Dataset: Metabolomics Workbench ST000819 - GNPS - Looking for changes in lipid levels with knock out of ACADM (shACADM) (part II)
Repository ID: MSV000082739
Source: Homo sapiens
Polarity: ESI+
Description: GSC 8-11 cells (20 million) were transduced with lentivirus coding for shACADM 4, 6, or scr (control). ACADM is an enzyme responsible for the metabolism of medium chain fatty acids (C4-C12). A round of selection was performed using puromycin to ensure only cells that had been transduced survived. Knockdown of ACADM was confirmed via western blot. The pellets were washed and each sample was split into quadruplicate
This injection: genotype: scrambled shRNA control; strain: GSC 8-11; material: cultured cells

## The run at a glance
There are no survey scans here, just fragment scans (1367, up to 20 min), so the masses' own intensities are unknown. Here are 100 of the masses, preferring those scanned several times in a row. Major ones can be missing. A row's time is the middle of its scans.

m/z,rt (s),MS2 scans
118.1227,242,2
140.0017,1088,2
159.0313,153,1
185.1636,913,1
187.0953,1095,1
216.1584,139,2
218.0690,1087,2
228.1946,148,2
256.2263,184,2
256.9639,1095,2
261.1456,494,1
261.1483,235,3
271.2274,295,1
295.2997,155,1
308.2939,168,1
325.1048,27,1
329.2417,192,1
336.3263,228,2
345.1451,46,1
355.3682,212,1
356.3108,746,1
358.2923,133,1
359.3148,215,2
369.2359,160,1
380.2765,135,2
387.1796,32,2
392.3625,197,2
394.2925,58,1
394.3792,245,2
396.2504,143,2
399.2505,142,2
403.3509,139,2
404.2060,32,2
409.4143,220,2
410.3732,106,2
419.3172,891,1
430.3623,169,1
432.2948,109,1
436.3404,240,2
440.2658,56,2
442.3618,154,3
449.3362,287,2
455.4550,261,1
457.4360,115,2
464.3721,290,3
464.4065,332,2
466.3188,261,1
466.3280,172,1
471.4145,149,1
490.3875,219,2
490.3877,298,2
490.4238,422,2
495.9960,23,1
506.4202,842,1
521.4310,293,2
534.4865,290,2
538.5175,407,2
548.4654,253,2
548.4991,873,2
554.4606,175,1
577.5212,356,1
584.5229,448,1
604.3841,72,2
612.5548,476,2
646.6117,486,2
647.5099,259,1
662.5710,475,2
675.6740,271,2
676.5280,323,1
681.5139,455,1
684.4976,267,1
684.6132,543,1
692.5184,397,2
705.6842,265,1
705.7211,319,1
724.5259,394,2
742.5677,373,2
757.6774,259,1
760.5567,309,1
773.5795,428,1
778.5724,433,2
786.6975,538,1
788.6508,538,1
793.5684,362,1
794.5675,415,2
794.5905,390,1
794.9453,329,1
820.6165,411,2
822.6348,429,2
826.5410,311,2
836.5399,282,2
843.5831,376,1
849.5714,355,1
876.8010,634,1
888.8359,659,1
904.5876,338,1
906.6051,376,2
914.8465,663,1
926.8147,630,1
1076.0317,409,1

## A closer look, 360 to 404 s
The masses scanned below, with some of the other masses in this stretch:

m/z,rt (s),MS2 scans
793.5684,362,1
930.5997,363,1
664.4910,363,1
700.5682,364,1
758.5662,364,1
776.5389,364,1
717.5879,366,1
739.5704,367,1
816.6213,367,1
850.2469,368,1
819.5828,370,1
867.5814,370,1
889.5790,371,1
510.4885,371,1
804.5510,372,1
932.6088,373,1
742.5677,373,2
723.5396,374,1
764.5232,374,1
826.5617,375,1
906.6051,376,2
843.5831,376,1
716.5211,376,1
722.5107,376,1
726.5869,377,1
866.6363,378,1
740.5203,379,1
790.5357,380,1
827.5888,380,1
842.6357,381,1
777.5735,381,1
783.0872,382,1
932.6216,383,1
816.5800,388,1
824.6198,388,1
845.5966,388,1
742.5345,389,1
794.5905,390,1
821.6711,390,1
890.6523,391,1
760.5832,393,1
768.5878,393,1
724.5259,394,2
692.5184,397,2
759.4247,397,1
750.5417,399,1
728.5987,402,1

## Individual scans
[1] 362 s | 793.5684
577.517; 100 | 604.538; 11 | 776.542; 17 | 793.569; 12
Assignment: Ion formula probably C41H82N2O10P+. Another ion of the same compound would help confirm this.
Annotated peaks:
- 776.542 C41H79NO10P+ loss of NH3
- 793.569 C41H82N2O10P+ precursor

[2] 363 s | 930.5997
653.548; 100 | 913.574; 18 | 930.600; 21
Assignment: C49H89NO13P+; most likely C49H85O13P as [M+NH4]+. No structure assigned. Likely class: Glycerophospholipids.
Annotated peaks:
- 913.574 C49H86O13P+ loss of NH3
- 930.600 C49H89NO13P+ precursor

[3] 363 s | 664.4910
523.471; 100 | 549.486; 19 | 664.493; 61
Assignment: C35H71NO8P+; most likely C35H70NO8P as [M+H]+. No structure assigned. Likely class: Glycerophospholipids.
Annotated peaks:
- 523.471 C33H63O4+
- 664.493 C35H71NO8P+ precursor

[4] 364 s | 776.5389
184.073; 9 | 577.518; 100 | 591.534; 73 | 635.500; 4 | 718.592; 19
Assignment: phosphatidylserine; PS 35:1; C41H78NO10P; [M+H]+. Only the total of carbons and double bonds is known.
Annotated peaks:
- 577.518 C37H69O4+
- 591.534 C38H71O4+

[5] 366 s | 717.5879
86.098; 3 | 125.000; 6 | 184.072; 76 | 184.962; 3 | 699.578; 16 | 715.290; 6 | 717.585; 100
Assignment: [M+H]+ of SM 35:1;O2, C40H81N2O6P (rule-based lipid annotation).
Annotated peaks:
- 125.000 C2H6O4P+
- 184.072 C5H15NO4P+
- 699.578 C40H80N2O5P+ loss of H2O
- 717.585 C40H82N2O6P+ precursor

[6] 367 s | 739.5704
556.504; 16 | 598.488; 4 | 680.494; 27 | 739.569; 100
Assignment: Elutes with scan 5, and together they fit one molecule, C40H81N2O6P, as [M+H]+ there and [M+Na]+ here. That would make the ion C40H81N2NaO6P+.
Annotated peaks:
- 556.504 C35H67NNaO2+
- 680.494 C37H72NNaO6P+ loss of C3H9N
- 739.569 C40H81N2NaO6P+ precursor

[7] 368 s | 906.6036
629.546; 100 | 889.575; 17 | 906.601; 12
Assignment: Tentatively the lipid PI 38:3 (C47H85O13P, [M+NH4]+).
Annotated peaks:
- 629.546 C41H73O4+
- 889.575 C47H86O13P+ loss of NH3
- 906.601 C47H89NO13P+ precursor

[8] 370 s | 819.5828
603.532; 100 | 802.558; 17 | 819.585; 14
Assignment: Ion formula probably C43H84N2O10P+.
Annotated peaks:
- 802.558 C43H81NO10P+ loss of NH3
- 819.585 C43H84N2O10P+ precursor
Structure candidates for C43H80NO10P [M+NH4]+, most likely first:
- 0.46 CCCCCCCCC=CCCCCCCCC(=O)OCC(COP(=O)(O)OCC(N)C(=O)OC)OC(=O)CCCCCCCC=CCCCCCCCC
- 0.54 not listed

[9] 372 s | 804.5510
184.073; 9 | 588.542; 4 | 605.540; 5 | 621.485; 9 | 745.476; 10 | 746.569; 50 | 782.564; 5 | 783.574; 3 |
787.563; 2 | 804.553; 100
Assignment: Ion formula probably C46H79NO8P+.

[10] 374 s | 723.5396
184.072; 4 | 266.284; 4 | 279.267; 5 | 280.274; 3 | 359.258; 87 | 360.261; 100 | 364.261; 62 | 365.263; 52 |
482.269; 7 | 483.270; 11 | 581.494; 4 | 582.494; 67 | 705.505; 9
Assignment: Ion formula probably C39H77N2NaO6P+. This spectrum alone may not be enough to confirm it.

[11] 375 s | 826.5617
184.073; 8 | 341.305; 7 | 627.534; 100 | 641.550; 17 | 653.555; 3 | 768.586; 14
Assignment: Ion formula probably C45H81NO10P+. This scan alone may not settle the call.
Annotated peaks:
- 184.073 C5H15NO4P+
- 341.305 C21H41O3+
- 627.534 C41H71O4+
- 641.550 C42H73O4+

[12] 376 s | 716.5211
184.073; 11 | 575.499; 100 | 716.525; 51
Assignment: The ion is C39H75NO8P+.

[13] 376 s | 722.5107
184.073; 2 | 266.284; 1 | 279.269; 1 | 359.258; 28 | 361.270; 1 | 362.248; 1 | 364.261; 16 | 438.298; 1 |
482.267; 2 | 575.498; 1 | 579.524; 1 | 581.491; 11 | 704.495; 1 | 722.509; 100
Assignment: The ion is C41H73NO7P+.
Annotated peaks:
- 184.073 C5H15NO4P+
- 279.269 C19H35O+
- 359.258 C23H35O3+
- 364.261 C18H39NO4P+
- 482.267 C25H41NO6P+
- 722.509 C41H73NO7P+ precursor

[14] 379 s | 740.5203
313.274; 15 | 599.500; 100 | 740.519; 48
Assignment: [M+H]+ of PE 36:4, C41H74NO8P (rule-based lipid annotation).
Annotated peaks:
- 313.274 C19H37O3+
- 599.500 C39H67O4+
- 740.519 C41H75NO8P+ precursor

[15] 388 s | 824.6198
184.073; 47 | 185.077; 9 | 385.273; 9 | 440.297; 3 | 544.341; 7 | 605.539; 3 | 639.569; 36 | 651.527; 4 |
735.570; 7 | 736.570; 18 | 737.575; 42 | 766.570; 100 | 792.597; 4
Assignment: Ion formula probably C47H87NO8P+.
Annotated peaks:
- 184.073 C5H15NO4P+
- 385.273 C25H37O3+
- 544.341 C28H51NO7P+
- 639.569 C43H75O3+
- 735.570 C44H80O6P+ loss of C3H7NO2
- 766.570 C44H81NO7P+ loss of C3H6O

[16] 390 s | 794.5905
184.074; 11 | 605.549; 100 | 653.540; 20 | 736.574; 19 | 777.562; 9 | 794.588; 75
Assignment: [M+NH4]+ of PG 36:1, C42H81O10P (rule-based lipid annotation). Sum composition; the individual chains are not resolved.
Annotated peaks:
- 605.549 C39H73O4+
- 777.562 C42H82O10P+ loss of NH3
- 794.588 C42H85NO10P+ precursor

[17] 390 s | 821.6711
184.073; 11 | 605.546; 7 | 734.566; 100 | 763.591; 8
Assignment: The ion is C45H94N2O8P+.
Annotated peaks:
- 184.073 C5H15NO4P+
- 734.566 C40H81NO8P+ loss of C5H13N
- 763.591 C41H84N2O8P+ loss of C4H10

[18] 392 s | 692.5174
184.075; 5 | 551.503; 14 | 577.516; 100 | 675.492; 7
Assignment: The ion is C37H75NO8P+. Likely class: Glycerophospholipids.
Annotated peaks:
- 184.075 C12H10NO+
- 551.503 C35H67O4+
- 675.492 C37H72O8P+ loss of NH3

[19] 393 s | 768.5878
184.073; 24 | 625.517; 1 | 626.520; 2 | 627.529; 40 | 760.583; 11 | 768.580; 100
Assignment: ether phosphatidylcholine; PC O-36:4; C44H82NO7P; [M+H]+. Sum composition; the individual chains are not resolved.
Annotated peaks:
- 184.073 C5H15NO4P+
- 768.580 C44H83NO7P+ precursor

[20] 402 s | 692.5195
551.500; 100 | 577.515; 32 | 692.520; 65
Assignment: The ion is C37H75NO8P+.
Annotated peaks:
- 551.500 C35H67O4+
- 692.520 C37H75NO8P+ precursor

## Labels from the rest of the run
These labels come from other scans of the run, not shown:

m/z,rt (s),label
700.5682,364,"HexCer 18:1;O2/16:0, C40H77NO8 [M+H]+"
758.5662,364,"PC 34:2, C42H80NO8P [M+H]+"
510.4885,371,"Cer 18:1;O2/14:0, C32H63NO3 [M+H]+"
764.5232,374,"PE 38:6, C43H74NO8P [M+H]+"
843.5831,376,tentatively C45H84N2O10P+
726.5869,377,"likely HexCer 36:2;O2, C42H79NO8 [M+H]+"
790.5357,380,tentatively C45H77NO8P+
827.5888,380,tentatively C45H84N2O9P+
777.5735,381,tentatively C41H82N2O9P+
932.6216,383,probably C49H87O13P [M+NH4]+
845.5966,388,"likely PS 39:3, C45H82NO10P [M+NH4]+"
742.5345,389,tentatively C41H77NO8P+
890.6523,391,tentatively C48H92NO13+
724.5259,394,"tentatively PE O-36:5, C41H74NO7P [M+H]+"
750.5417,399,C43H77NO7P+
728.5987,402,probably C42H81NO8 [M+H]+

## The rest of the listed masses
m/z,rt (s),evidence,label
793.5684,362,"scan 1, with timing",probably [M+NH4]+ of the molecule that gives 776.5389 (PS 35:1)
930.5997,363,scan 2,probably C49H85O13P [M+NH4]+
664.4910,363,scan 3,probably C35H70NO8P [M+H]+
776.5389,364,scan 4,"PS 35:1, C41H78NO10P [M+H]+"
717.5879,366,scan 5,"SM 35:1;O2, C40H81N2O6P [M+H]+"
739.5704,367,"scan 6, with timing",probably [M+Na]+ of the molecule that gives 717.5879 (SM 35:1;O2)
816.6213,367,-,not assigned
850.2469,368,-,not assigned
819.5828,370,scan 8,tentatively C43H84N2O10P+
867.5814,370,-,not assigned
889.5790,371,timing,probably [M+H]+ of the molecule that gives 906.6051 (tentatively PI 38:3)
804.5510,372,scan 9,tentatively C46H79NO8P+
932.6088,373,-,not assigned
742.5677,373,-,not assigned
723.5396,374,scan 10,tentatively C39H77N2NaO6P+
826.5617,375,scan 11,tentatively C45H81NO10P+
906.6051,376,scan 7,"tentatively PI 38:3, C47H85O13P [M+NH4]+"
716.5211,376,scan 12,probably C39H75NO8P+
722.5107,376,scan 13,C41H73NO7P+
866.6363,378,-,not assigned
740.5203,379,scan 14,"PE 36:4, C41H74NO8P [M+H]+"
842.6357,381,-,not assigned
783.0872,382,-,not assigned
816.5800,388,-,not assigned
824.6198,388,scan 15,tentatively C47H87NO8P+
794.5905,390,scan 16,"PG 36:1 or its isomer BMP, C42H81O10P [M+NH4]+"
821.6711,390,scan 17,C45H94N2O8P+
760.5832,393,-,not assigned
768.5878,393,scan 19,"PC O-36:4, C44H82NO7P [M+H]+"
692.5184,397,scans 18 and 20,C37H75NO8P+
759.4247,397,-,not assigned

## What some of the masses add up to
- At 364 s, 2 masses probably come from one molecule, PS 35:1 (C41H78NO10P): 776.5389 [M+H]+ and 793.5684 [M+NH4]+.
- At 366 s, 2 masses probably come from one molecule, SM 35:1;O2 (C40H81N2O6P): 717.5879 [M+H]+ and 739.5704 [M+Na]+.
- At 376 s, 2 masses probably come from one molecule, tentatively PI 38:3 (C47H85O13P): 906.6051 [M+NH4]+ and 889.5790 [M+H]+.